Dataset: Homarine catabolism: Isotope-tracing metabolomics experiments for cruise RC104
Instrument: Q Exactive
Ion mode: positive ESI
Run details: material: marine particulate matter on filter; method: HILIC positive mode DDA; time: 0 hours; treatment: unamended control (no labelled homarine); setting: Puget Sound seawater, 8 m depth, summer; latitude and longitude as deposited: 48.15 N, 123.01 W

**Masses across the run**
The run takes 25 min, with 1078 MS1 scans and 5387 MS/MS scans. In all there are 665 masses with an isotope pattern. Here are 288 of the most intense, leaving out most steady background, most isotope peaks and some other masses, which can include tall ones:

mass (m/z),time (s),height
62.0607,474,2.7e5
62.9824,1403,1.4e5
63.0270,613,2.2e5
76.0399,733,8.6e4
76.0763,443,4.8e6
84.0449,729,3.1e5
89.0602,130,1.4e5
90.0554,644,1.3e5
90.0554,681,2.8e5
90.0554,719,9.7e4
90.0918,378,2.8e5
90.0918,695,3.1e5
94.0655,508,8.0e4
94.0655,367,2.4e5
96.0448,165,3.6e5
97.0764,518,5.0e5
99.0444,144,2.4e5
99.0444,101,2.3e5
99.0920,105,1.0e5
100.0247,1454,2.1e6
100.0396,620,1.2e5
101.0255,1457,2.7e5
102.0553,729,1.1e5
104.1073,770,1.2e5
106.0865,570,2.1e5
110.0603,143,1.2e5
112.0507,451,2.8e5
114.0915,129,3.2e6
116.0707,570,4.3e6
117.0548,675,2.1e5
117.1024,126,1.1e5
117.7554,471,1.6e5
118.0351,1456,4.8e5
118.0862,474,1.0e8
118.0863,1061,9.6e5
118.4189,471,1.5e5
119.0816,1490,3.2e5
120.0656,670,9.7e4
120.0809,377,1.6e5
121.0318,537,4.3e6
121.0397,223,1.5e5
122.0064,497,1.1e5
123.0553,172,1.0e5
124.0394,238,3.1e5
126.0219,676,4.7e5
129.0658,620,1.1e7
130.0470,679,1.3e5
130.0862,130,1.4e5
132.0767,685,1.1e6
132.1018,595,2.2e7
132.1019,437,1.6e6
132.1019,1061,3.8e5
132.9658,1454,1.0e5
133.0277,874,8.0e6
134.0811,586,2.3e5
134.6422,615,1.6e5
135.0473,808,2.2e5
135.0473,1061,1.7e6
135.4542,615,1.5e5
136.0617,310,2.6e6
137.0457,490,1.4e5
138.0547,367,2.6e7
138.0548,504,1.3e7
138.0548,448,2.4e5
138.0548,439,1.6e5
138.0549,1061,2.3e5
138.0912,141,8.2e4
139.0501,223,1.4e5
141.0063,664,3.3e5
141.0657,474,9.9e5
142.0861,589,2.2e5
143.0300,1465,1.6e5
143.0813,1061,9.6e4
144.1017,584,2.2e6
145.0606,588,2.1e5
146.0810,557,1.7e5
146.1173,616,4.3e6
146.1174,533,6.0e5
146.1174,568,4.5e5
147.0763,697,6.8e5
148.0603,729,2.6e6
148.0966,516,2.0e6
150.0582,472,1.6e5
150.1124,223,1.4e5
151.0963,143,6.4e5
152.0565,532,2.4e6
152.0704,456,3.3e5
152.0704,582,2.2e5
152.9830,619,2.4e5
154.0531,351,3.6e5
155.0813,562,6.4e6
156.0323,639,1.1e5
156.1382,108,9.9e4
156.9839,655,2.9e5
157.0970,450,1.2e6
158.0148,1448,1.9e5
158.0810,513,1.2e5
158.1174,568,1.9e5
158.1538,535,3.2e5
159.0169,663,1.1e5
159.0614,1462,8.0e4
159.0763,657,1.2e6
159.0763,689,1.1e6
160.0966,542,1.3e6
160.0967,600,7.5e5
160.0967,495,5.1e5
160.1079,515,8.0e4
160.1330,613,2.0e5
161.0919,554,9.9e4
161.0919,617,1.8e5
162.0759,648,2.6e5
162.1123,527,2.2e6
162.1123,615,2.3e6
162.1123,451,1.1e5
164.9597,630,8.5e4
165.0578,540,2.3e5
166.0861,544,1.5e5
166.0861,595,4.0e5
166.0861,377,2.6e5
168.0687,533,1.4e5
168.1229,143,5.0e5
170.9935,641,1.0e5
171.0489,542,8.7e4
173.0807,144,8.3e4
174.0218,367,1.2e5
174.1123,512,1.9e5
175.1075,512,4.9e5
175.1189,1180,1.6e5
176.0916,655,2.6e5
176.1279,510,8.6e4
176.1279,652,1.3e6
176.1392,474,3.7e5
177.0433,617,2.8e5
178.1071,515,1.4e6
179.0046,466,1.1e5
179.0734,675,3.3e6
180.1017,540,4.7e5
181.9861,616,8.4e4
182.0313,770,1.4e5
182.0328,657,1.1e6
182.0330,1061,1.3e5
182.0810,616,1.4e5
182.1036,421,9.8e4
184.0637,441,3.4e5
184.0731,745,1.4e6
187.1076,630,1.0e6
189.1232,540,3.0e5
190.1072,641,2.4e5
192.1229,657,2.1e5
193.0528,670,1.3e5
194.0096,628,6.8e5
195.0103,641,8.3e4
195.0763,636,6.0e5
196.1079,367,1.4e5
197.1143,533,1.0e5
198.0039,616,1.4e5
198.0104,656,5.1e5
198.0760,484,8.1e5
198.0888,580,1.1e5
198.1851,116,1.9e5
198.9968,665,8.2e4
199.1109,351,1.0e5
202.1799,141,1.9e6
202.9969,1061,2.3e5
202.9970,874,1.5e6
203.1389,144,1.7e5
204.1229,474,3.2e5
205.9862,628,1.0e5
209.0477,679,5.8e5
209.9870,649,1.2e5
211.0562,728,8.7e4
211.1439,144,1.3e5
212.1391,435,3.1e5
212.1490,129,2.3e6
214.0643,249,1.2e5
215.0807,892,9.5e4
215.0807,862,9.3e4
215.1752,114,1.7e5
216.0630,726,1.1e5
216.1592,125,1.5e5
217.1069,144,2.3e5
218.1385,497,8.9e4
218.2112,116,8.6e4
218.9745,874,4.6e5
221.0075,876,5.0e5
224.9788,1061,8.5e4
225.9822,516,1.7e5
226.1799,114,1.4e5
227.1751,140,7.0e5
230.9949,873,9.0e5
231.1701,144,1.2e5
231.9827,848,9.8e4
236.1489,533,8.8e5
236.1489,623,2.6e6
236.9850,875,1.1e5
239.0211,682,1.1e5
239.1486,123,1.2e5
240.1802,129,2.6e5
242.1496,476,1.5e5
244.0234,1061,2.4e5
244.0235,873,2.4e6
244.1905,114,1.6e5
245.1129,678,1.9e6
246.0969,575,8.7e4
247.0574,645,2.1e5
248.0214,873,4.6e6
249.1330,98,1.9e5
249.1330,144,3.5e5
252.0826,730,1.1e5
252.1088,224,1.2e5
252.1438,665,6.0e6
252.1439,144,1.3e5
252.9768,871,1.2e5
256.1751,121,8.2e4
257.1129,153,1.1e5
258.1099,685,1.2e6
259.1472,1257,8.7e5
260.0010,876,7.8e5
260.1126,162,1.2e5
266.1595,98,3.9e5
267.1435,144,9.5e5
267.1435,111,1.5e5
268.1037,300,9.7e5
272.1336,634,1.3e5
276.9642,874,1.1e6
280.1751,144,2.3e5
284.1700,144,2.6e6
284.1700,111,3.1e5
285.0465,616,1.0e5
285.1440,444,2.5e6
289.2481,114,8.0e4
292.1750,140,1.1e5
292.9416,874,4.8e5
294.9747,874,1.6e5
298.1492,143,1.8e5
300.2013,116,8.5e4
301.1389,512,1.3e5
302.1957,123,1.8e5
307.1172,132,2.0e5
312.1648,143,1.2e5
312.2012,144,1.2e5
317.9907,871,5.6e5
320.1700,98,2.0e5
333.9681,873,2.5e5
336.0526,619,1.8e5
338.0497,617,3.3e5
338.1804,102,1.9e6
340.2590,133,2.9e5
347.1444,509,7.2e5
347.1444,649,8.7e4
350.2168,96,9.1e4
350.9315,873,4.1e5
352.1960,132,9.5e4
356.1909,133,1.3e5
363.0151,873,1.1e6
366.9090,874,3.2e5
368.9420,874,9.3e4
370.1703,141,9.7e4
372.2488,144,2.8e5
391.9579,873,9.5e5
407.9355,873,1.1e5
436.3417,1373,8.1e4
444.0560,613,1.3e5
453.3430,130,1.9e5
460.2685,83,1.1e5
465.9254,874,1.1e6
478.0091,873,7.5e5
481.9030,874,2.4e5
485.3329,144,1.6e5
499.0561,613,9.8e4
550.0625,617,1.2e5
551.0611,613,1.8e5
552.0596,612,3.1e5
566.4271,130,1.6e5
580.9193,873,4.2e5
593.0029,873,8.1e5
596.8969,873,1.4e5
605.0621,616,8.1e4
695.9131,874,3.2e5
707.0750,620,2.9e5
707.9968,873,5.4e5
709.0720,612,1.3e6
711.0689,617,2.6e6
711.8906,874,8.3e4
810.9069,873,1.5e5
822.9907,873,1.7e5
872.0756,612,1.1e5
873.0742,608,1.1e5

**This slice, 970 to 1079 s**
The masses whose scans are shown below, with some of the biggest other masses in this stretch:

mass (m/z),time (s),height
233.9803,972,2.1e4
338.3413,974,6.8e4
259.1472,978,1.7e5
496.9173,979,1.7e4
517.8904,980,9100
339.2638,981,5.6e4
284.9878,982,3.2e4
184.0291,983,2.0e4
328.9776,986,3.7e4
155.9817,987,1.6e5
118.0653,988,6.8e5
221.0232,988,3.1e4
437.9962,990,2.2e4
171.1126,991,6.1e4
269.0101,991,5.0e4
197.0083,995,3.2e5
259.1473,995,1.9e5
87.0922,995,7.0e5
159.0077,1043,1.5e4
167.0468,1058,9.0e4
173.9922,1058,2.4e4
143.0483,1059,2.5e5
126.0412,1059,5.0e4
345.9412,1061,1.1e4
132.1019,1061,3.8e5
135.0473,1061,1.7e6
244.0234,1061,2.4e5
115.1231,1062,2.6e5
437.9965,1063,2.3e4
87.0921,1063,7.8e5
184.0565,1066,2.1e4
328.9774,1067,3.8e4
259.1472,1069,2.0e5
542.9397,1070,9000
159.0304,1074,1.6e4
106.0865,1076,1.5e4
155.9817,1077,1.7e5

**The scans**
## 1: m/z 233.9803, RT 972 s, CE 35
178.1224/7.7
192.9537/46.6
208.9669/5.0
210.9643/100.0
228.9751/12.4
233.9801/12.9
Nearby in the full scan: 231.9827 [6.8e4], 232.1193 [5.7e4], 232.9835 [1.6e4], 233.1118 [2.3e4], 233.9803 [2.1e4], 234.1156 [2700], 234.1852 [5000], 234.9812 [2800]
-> Likely inorganic or metal-containing ion. (p = 0.80)

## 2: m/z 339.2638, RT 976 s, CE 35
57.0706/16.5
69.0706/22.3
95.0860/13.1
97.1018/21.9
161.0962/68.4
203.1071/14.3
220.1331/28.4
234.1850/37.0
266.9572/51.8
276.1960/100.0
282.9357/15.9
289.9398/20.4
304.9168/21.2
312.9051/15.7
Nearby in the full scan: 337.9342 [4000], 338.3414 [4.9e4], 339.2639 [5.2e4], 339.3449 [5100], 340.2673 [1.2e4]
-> Small ions: 97.1018 C7H13+, 95.0860 C7H11+.

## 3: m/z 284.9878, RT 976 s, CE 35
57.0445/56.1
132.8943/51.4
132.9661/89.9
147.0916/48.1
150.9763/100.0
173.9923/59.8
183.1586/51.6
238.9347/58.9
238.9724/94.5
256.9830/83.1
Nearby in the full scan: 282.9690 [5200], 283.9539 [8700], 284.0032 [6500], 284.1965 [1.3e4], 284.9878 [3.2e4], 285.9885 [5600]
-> Likely inorganic or metal-containing ion. (p = 0.65)

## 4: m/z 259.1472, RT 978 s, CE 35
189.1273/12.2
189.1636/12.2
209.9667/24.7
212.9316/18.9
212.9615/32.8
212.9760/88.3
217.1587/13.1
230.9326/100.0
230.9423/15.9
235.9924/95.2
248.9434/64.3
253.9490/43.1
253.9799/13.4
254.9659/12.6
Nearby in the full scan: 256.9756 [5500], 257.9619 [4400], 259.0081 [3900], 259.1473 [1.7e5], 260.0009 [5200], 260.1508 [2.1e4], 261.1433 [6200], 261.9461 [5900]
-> Likely inorganic or metal-containing ion. (p = 0.80)

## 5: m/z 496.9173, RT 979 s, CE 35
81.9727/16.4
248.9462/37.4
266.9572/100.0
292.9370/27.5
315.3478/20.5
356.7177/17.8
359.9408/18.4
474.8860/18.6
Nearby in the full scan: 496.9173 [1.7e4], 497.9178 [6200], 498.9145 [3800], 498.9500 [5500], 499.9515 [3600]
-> Likely inorganic or metal-containing ion. (p = 0.80)

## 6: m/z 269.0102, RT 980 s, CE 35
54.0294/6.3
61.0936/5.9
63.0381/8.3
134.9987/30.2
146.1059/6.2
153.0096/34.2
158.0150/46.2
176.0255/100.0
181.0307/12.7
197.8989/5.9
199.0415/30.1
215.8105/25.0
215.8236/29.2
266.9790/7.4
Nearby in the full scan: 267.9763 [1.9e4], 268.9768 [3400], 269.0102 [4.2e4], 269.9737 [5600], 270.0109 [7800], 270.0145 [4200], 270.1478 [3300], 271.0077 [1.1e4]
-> Likely metal adduct ion. (p = 0.51)

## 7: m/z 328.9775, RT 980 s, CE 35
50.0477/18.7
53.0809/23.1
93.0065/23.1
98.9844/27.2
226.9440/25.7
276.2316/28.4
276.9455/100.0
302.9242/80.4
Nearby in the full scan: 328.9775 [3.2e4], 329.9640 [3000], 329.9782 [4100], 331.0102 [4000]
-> Likely inorganic or metal-containing ion. (p = 0.65)

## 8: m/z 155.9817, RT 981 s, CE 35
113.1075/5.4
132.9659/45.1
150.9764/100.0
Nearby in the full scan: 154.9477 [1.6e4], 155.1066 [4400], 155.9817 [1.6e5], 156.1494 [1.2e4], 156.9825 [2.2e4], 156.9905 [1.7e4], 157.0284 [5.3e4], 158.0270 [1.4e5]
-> Likely inorganic or metal-containing ion. (p = 0.80)

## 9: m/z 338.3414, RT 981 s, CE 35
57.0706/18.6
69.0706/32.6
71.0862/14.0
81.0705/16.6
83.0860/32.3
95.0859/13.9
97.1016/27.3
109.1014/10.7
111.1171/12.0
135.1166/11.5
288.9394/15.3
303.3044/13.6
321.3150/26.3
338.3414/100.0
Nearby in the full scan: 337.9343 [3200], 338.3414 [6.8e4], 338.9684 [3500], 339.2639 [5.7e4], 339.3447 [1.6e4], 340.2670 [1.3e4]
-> Likely the lipid FA 22:1 amide (C22H43NO, [M+H]+). (p = 0.84).
Peaks:
- 57.0706 C4H9+
- 69.0706 C5H9+
- 71.0862 C5H11+
- 81.0705 C6H9+
- 83.0860 C6H11+
- 95.0859 C7H11+
- 97.1016 C7H13+
- 109.1014 C8H13+
- 111.1171 C8H15+
- 135.1166 C10H15+
- 338.3414 C22H44NO+ (precursor)

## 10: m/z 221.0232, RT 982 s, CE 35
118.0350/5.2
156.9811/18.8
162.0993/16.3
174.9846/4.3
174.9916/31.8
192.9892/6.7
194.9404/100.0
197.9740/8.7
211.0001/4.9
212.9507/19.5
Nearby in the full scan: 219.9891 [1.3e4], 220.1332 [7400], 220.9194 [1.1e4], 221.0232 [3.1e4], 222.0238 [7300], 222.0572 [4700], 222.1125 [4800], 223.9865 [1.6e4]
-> Likely inorganic or metal-containing ion. (p = 0.80)

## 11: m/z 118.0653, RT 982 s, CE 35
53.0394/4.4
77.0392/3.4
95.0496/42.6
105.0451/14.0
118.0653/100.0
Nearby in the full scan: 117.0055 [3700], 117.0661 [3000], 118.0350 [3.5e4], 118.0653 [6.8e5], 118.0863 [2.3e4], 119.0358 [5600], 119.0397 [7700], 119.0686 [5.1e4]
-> Tentative composition C8H8N+.

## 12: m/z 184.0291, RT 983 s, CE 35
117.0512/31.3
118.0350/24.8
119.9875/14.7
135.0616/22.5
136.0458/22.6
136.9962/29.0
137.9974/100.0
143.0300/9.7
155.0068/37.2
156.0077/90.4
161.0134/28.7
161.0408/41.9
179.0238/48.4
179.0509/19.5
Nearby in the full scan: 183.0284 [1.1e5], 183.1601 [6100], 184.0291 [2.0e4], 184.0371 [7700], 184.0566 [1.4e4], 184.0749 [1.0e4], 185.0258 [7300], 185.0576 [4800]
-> Probably not a sample metabolite as such: iron adduct ion, FeC6H12N2O+. (p = 0.80) The spectrum may be mixed.

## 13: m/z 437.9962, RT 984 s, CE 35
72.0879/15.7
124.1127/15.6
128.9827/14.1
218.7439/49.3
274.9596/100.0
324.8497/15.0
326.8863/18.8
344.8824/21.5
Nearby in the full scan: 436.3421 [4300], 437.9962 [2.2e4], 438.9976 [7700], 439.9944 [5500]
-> Likely inorganic or metal-containing ion. (p = 0.65)

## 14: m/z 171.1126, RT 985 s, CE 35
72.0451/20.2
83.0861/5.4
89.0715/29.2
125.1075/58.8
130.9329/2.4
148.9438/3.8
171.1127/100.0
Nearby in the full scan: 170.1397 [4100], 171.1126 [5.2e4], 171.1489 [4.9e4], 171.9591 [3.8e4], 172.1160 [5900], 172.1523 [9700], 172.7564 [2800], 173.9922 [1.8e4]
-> Ion C8H15N2O2+, likely [M+H]+ of C8H14N2O2; structure open. (p = 0.83) Likely class: Carboxylic acids and derivatives. The spectrum may be mixed.
Peaks:
- 72.0451 C3H6NO+
- 83.0861 C6H11+
- 89.0715 C3H9N2O+
- 125.1075 C7H13N2+
- 171.1127 C8H15N2O2+ (precursor)

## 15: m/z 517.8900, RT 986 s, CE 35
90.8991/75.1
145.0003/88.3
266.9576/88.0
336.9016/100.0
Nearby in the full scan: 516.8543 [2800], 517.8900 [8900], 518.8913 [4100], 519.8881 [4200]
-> Likely inorganic or metal-containing ion. (p = 0.65)

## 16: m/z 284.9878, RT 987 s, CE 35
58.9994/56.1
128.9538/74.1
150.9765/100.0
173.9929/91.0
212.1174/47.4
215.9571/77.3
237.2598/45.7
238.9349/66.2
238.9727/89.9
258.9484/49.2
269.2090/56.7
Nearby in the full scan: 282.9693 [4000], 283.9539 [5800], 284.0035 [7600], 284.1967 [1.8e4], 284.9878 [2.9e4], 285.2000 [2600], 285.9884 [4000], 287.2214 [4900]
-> Likely inorganic or metal-containing ion. This scan alone may not settle the call. (p = 0.78)

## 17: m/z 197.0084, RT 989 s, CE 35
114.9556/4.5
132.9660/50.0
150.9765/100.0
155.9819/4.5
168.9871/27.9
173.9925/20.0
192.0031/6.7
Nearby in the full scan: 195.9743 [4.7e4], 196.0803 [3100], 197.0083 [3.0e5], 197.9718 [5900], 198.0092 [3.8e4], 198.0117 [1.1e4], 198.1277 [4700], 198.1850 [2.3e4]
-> Likely inorganic or metal-containing ion. (p = 0.80)

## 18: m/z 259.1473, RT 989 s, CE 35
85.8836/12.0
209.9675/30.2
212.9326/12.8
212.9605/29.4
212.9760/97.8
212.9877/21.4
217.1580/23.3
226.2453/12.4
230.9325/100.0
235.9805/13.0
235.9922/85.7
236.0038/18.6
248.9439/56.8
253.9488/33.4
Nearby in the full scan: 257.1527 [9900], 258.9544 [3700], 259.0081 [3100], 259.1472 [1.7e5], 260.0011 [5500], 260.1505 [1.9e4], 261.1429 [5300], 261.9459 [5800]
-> Likely inorganic or metal-containing ion. (p = 0.80)

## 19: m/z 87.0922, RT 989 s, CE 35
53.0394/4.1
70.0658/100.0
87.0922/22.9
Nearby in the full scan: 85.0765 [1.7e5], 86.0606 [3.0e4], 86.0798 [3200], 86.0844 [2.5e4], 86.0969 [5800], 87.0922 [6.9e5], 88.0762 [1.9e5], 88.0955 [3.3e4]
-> Ion C4H11N2+, likely [M+H]+ of C4H10N2; structure open. (p = 0.87).
Peaks:
- 70.0658 C4H8N+
- 87.0922 C4H11N2+ (precursor)

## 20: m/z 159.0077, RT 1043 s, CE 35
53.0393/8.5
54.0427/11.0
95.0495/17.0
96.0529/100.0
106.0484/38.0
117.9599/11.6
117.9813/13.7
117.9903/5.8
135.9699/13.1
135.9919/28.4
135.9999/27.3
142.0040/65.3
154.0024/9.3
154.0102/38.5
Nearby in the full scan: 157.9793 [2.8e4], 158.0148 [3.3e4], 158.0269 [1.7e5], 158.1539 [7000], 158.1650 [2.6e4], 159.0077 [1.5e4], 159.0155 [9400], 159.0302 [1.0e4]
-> No annotation. The spectrum may be mixed.

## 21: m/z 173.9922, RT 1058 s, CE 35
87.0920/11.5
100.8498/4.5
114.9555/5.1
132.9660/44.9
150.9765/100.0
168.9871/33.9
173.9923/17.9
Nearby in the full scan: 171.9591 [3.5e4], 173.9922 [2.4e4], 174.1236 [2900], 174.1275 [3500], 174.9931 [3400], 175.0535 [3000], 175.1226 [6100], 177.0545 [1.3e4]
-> Likely inorganic or metal-containing ion. (p = 0.80)

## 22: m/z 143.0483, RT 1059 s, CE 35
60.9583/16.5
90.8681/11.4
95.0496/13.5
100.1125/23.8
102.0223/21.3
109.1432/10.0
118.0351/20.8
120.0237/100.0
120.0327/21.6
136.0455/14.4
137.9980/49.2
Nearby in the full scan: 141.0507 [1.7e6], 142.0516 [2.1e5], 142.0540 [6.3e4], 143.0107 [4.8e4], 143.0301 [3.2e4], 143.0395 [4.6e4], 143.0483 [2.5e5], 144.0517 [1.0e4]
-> Small ions: 95.0496 C6H7O+.

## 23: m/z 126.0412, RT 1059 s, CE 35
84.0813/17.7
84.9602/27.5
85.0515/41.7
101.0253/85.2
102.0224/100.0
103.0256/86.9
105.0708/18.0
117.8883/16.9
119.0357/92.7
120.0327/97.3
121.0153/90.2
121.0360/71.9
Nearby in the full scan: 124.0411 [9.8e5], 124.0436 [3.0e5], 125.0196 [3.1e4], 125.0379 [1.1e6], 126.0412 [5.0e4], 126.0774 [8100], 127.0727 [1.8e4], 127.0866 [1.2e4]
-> Unknown.

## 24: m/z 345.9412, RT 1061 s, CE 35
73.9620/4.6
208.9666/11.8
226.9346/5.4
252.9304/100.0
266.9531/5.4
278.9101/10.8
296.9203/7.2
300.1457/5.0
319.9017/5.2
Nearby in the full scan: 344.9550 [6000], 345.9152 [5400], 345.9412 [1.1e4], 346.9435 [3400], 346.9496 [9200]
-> Likely inorganic or metal-containing ion. (p = 0.80)

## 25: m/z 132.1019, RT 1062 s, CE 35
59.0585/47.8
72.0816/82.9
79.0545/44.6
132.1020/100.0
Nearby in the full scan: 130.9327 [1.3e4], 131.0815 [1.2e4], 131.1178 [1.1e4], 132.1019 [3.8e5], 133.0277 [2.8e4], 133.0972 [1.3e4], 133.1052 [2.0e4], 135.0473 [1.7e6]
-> Ion C6H14NO2+, likely [M+H]+ of C6H13NO2; structure open. (p = 0.82).
Peaks:
- 72.0816 C4H10N+
- 79.0545 C6H7+
- 132.1020 C6H14NO2+ (precursor)

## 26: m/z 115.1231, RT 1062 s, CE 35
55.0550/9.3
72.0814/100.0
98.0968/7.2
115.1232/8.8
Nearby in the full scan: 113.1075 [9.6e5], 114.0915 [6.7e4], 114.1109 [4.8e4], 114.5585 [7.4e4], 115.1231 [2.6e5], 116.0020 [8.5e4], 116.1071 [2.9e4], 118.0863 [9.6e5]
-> Ion C6H15N2+, likely [M+H]+ of C6H14N2; structure open. (p = 0.74).
Possible structures for C6H14N2 [M+H]+ (probability):
- 2,4,5-trimethylimidazolidine, CC1NC(C)C(C)N1 0.05
- 2-methyl-1,3-diazepane, CC1NCCCCN1 0.04
- N'-ethenylbutane-1,4-diamine, C=CNCCCCN 0.04
- 2-(aziridin-1-yl)-2-methylpropan-1-amine, CC(C)(CN)N1CC1 0.03
- not listed 0.84
Peaks:
- 55.0550 C4H7+
- 72.0814 C4H10N+
- 98.0968 C6H12N+
- 115.1232 C6H15N2+ (precursor)

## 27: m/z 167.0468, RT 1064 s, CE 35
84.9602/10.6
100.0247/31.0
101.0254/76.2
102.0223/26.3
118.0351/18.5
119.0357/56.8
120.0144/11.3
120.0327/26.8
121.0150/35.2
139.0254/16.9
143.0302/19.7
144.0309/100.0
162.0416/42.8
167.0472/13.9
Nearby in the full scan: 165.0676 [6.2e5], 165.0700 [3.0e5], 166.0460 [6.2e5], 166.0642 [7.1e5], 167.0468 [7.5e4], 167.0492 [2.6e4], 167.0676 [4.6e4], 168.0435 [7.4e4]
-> Tentative composition C5H12O4P+. Another ion of the same compound would help confirm this. Some main peaks are unassigned, so the spectrum may be mixed. The spectrum may be mixed.

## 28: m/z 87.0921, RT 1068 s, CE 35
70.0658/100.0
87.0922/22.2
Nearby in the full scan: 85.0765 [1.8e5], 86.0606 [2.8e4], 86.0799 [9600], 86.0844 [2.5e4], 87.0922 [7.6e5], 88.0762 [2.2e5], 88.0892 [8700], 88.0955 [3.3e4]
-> Ion C4H11N2+, likely [M+H]+ of C4H10N2; structure open. (p = 0.85).
Possible structures for C4H10N2 [M+H]+ (probability):
- 2-methylprop-1-ene-1,1-diamine, CC(C)=C(N)N 0.11
- 1-imino-2-methylpropan-2-amine, CC(C)(N)C=N 0.04
- but-3-ene-1,1-diamine, C=CCC(N)N 0.04
- 2-(methylideneamino)propan-2-amine, C=NC(C)(C)N 0.04
- pyrrolidin-3-amine, NC1CCNC1 0.03
- not listed 0.74
Peaks:
- 70.0658 C4H8N+
- 87.0922 C4H11N2+ (precursor)

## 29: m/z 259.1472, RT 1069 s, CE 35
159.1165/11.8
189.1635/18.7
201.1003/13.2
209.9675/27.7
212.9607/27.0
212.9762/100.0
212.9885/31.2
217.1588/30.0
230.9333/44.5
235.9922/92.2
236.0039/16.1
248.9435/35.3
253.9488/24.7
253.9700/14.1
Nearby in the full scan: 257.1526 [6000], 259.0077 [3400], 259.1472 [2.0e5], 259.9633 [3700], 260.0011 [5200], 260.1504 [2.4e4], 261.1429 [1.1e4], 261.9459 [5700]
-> Likely inorganic or metal-containing ion. (p = 0.80)

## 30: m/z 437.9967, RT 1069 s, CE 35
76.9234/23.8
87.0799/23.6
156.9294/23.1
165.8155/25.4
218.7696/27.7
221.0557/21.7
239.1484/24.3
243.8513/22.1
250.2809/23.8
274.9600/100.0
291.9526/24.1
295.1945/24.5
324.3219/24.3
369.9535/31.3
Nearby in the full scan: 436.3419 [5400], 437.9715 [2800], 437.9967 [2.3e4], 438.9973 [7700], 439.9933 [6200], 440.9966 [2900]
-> Likely inorganic or metal-containing ion. (p = 0.65)

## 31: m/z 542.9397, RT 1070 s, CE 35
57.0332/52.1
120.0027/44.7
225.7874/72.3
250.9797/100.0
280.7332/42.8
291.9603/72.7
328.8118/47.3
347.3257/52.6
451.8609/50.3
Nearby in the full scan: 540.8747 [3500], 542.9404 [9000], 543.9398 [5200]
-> Likely inorganic or metal-containing ion. (p = 0.65)

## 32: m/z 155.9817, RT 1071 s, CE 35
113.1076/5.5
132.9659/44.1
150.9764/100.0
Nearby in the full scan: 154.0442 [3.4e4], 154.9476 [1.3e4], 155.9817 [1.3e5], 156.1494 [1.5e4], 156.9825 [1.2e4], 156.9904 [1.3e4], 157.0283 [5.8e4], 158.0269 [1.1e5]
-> Likely inorganic or metal-containing ion. (p = 0.80)

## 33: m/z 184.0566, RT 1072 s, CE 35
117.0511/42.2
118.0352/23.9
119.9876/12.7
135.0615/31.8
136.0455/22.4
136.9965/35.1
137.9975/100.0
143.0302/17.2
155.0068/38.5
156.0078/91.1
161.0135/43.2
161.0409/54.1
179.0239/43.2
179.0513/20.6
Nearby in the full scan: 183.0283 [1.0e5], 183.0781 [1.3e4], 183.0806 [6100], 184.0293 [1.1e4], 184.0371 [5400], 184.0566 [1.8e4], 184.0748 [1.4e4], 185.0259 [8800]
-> Not annotated. The spectrum may be mixed.

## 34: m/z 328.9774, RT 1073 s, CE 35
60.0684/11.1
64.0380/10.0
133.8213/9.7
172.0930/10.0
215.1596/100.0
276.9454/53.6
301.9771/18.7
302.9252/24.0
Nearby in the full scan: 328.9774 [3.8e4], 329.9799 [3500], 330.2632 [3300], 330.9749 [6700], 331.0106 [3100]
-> Likely inorganic or metal-containing ion. This scan alone may not settle the call. (p = 0.78)

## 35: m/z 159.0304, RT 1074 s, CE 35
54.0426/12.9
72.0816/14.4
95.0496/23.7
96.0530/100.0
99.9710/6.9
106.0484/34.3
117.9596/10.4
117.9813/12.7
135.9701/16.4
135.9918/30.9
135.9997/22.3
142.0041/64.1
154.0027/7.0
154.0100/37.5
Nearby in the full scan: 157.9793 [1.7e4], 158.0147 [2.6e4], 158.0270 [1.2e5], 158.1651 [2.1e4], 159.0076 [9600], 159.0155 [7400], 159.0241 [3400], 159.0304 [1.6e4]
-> Composition C6H8NO2S+; not identified further. The selected precursor is its M+1 isotope peak. The spectrum may be mixed.

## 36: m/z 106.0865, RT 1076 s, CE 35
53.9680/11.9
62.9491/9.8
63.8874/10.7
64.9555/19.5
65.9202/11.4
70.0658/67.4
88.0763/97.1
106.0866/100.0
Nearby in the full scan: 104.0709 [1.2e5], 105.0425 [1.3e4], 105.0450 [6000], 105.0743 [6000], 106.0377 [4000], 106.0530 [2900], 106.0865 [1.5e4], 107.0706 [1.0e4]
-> Losses from the precursor: H2O to 88.0763, 2 H2O to 70.0658. Small ions: 88.0763 C4H10NO+.

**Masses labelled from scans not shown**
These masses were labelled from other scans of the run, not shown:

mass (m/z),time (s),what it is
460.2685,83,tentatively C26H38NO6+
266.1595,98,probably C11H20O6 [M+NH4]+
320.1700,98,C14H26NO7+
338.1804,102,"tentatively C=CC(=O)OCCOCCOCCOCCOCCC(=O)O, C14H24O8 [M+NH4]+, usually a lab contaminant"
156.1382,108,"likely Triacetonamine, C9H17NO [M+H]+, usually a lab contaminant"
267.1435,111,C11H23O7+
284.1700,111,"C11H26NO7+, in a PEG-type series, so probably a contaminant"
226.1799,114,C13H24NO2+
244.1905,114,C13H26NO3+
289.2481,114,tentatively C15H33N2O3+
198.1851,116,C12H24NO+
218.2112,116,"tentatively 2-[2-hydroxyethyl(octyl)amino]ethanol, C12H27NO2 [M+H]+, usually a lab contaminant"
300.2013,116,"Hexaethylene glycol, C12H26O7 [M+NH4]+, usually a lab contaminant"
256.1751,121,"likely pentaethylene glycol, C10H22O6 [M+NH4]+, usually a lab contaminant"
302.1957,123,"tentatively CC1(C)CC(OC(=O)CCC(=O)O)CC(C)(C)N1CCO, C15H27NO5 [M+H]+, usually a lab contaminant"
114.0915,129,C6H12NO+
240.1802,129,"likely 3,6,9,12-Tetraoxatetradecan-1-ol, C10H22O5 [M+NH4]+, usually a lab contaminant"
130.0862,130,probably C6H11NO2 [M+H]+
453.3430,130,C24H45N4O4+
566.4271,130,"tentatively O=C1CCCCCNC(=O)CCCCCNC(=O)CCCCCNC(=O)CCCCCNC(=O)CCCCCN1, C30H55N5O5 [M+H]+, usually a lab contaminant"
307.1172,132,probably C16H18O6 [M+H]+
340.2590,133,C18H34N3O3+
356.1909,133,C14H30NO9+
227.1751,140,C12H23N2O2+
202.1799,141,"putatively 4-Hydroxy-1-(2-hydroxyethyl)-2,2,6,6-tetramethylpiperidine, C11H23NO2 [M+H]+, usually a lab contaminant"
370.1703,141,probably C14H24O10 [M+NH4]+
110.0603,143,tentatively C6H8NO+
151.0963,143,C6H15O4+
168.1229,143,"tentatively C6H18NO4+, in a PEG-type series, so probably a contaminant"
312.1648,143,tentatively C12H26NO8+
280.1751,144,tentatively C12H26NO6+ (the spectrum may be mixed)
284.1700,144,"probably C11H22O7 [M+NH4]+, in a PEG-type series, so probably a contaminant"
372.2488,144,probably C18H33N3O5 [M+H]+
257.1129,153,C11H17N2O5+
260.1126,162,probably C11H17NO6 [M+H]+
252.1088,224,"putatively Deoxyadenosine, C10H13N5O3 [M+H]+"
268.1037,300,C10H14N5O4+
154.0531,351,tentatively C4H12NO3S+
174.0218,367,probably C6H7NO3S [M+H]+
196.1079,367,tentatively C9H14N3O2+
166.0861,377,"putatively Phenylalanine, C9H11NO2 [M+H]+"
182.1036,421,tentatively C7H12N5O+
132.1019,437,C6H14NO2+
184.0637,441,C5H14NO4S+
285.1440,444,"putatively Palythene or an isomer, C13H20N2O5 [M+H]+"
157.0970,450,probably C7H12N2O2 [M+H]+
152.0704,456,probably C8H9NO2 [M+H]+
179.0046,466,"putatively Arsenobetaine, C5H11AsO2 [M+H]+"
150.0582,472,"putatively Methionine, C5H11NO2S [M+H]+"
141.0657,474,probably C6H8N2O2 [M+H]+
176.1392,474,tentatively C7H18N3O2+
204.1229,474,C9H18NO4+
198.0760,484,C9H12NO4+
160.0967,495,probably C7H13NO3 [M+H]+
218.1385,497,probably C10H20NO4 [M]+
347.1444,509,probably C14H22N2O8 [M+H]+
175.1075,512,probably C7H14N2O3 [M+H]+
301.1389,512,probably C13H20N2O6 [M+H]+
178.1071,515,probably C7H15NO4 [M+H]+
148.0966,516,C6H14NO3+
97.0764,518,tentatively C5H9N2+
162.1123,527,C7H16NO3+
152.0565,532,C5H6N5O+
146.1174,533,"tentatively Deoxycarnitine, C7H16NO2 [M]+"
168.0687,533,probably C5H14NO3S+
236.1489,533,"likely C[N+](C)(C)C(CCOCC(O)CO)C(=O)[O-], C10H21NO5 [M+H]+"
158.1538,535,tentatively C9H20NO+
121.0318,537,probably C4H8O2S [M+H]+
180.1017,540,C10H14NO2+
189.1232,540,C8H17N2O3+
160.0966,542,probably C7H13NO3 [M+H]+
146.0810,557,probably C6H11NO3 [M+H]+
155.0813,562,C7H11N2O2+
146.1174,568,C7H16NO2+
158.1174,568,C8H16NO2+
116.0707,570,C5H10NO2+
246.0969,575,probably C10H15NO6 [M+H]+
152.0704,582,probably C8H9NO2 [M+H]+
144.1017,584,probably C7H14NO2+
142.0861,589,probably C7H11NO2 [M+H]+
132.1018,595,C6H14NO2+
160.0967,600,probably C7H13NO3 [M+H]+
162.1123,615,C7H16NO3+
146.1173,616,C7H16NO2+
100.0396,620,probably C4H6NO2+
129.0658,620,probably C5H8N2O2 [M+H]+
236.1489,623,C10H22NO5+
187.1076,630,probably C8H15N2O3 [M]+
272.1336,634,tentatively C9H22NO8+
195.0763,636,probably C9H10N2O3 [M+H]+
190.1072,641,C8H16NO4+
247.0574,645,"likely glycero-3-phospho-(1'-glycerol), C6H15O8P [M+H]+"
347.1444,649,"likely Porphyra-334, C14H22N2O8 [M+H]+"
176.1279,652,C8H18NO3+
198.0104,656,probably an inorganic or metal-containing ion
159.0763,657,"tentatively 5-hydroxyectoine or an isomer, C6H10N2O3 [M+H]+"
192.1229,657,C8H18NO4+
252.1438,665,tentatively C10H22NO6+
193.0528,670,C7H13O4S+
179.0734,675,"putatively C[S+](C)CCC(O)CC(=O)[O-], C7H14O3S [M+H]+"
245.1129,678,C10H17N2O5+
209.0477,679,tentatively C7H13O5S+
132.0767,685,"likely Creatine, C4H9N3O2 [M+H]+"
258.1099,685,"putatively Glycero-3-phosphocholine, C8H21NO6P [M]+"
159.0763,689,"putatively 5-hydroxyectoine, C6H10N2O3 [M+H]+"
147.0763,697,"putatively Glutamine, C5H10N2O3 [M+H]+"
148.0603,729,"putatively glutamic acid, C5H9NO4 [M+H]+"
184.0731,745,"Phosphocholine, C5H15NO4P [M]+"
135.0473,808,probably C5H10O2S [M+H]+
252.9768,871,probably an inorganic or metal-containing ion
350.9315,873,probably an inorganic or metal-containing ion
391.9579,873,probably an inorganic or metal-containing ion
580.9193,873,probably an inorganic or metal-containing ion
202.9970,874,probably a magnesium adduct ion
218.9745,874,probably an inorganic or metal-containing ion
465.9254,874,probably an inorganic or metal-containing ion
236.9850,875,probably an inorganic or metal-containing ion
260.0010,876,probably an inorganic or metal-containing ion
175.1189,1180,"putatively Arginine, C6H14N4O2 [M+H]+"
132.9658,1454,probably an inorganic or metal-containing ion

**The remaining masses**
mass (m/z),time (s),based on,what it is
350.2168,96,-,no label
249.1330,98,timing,probably [M+H]+ of the molecule that gives 266.1595 (C11H20O6)
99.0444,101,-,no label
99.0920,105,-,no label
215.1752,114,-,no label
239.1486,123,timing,"probably [M+H]+ of the molecule that gives 256.1751 (likely pentaethylene glycol), usually a lab contaminant"
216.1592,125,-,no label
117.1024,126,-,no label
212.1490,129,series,"likely an ethoxylated polymer, one of a series with steps of C2H4O"
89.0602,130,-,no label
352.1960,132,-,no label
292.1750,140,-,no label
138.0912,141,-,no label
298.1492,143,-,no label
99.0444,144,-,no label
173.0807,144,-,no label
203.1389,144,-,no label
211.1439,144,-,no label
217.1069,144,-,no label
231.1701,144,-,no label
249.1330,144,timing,"probably [M+H-H2O]+ of the molecule that gives 284.1700 (C11H22O7), in a PEG-type series, so probably a contaminant"
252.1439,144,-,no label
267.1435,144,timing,"probably [M+H]+ of the molecule that gives 284.1700 (C11H22O7), in a PEG-type series, so probably a contaminant"
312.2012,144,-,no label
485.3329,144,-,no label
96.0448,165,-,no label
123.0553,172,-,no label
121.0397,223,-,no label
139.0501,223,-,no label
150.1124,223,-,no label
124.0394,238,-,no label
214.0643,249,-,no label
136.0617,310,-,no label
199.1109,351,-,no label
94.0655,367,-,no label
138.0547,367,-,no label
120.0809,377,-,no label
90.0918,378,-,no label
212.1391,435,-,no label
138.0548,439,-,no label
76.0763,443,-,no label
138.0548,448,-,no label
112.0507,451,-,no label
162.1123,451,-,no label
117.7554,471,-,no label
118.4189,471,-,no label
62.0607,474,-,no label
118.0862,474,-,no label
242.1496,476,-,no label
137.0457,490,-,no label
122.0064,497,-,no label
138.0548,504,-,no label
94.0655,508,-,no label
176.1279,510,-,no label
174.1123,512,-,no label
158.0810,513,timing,probably [M+H-NH3]+ of the molecule that gives 175.1075 (C7H14N2O3)
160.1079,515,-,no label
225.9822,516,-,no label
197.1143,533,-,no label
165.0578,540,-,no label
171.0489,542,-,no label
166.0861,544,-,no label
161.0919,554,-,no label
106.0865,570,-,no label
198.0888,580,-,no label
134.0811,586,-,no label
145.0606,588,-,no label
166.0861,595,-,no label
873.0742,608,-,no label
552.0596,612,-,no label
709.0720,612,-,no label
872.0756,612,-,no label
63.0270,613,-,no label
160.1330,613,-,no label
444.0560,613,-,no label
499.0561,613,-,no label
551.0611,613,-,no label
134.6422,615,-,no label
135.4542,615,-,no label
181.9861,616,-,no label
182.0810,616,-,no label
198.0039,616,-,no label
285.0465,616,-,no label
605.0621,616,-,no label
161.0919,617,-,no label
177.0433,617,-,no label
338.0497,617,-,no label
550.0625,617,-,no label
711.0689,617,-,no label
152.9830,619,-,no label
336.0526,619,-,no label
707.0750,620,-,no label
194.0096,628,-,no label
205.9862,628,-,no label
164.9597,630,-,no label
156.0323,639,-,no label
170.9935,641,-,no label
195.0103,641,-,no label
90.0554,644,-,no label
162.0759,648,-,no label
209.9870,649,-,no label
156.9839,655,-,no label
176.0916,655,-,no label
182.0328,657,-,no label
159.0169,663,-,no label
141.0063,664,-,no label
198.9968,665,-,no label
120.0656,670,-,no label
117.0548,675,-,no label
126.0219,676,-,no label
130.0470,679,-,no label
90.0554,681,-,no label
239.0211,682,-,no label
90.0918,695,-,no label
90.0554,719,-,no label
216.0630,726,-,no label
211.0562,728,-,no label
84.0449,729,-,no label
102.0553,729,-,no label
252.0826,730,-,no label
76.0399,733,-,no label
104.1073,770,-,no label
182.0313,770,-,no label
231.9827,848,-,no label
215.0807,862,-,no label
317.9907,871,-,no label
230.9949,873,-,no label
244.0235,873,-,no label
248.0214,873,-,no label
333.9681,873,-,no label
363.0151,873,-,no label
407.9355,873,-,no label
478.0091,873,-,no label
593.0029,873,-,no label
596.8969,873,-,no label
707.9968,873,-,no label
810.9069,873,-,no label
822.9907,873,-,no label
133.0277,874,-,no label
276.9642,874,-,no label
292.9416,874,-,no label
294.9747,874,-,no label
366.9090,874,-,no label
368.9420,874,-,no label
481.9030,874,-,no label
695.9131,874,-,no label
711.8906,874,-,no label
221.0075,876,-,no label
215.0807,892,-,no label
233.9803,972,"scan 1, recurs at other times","probably an inorganic or metal-containing ion (perhaps background, or a peak's tail)"
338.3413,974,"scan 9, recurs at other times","likely FA 22:1 amide, C22H43NO [M+H]+, usually a lab contaminant (perhaps background, or a peak's tail)"
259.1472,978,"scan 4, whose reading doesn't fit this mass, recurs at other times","no label (perhaps background, or a peak's tail)"
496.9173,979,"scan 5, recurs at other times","probably an inorganic or metal-containing ion (perhaps background, or a peak's tail)"
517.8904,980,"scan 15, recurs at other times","probably an inorganic or metal-containing ion (perhaps background, or a peak's tail)"
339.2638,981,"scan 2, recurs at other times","no label (perhaps background, or a peak's tail)"
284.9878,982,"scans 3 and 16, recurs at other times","probably an inorganic or metal-containing ion (perhaps background, or a peak's tail)"
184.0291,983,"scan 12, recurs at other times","probably an iron adduct ion (perhaps background, or a peak's tail)"
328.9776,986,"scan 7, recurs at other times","probably an inorganic or metal-containing ion (perhaps background, or a peak's tail)"
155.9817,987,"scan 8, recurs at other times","probably an inorganic or metal-containing ion (perhaps background, or a peak's tail)"
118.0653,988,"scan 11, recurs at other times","tentatively C8H8N+ (perhaps background, or a peak's tail)"
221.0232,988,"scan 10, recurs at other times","probably an inorganic or metal-containing ion (perhaps background, or a peak's tail)"
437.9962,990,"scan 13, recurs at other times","probably an inorganic or metal-containing ion (perhaps background, or a peak's tail)"
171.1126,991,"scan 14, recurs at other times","probably C8H14N2O2 [M+H]+ (the spectrum may be mixed) (perhaps background, or a peak's tail)"
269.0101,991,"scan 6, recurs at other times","probably a metal adduct ion (perhaps background, or a peak's tail)"
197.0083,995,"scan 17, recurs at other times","probably an inorganic or metal-containing ion (perhaps background, or a peak's tail)"
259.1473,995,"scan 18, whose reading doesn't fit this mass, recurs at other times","no label (perhaps background, or a peak's tail)"
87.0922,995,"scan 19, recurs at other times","probably C4H10N2 [M+H]+ (perhaps background, or a peak's tail)"
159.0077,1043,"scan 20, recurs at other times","no label (perhaps background, or a peak's tail)"
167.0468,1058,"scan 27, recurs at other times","tentatively C5H12O4P+ (the spectrum may be mixed) (perhaps background, or a peak's tail)"
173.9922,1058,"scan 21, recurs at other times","probably an inorganic or metal-containing ion (perhaps background, or a peak's tail)"
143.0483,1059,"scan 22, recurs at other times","no label (perhaps background, or a peak's tail)"
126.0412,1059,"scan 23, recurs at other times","no label (perhaps background, or a peak's tail)"
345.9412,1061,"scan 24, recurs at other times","probably an inorganic or metal-containing ion (perhaps background, or a peak's tail)"
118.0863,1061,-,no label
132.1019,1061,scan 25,probably C6H13NO2 [M+H]+
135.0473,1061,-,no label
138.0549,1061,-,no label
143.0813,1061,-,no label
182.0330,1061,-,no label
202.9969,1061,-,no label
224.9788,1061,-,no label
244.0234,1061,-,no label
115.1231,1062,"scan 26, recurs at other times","probably C6H14N2 [M+H]+ (perhaps background, or a peak's tail)"
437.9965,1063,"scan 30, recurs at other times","probably an inorganic or metal-containing ion (perhaps background, or a peak's tail)"
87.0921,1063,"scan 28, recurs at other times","probably C4H10N2 [M+H]+ (perhaps background, or a peak's tail)"
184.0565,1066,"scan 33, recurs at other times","no label (perhaps background, or a peak's tail)"
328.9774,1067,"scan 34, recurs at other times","probably an inorganic or metal-containing ion (perhaps background, or a peak's tail)"
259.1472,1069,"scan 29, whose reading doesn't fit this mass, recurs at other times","no label (perhaps background, or a peak's tail)"
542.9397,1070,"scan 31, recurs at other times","probably an inorganic or metal-containing ion (perhaps background, or a peak's tail)"
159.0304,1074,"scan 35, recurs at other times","perhaps an isotope peak of C6H8NO2S+ (perhaps background, or a peak's tail)"
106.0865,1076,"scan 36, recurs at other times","no label (perhaps background, or a peak's tail)"
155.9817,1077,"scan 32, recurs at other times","probably an inorganic or metal-containing ion (perhaps background, or a peak's tail)"
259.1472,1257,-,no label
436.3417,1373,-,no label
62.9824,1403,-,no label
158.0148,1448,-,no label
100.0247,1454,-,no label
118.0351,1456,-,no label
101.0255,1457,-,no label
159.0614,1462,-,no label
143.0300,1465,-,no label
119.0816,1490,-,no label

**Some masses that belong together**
- At 98 s, 2 masses probably come from one molecule, C11H20O6: 266.1595 [M+NH4]+ and 249.1330 [M+H]+.
- At 121 s, 2 masses probably come from one molecule, likely pentaethylene glycol (C10H22O6), usually a lab contaminant: 256.1751 [M+NH4]+ and 239.1486 [M+H]+.
- At 144 s, 3 masses probably come from one molecule, C11H22O7, in a PEG-type series, so probably a contaminant: 284.1700 [M+NH4]+, 267.1435 [M+H]+ and 249.1330 [M+H-H2O]+.
- At 512 s, 2 masses probably come from one molecule, C7H14N2O3: 175.1075 [M+H]+ and 158.0810 [M+H-NH3]+.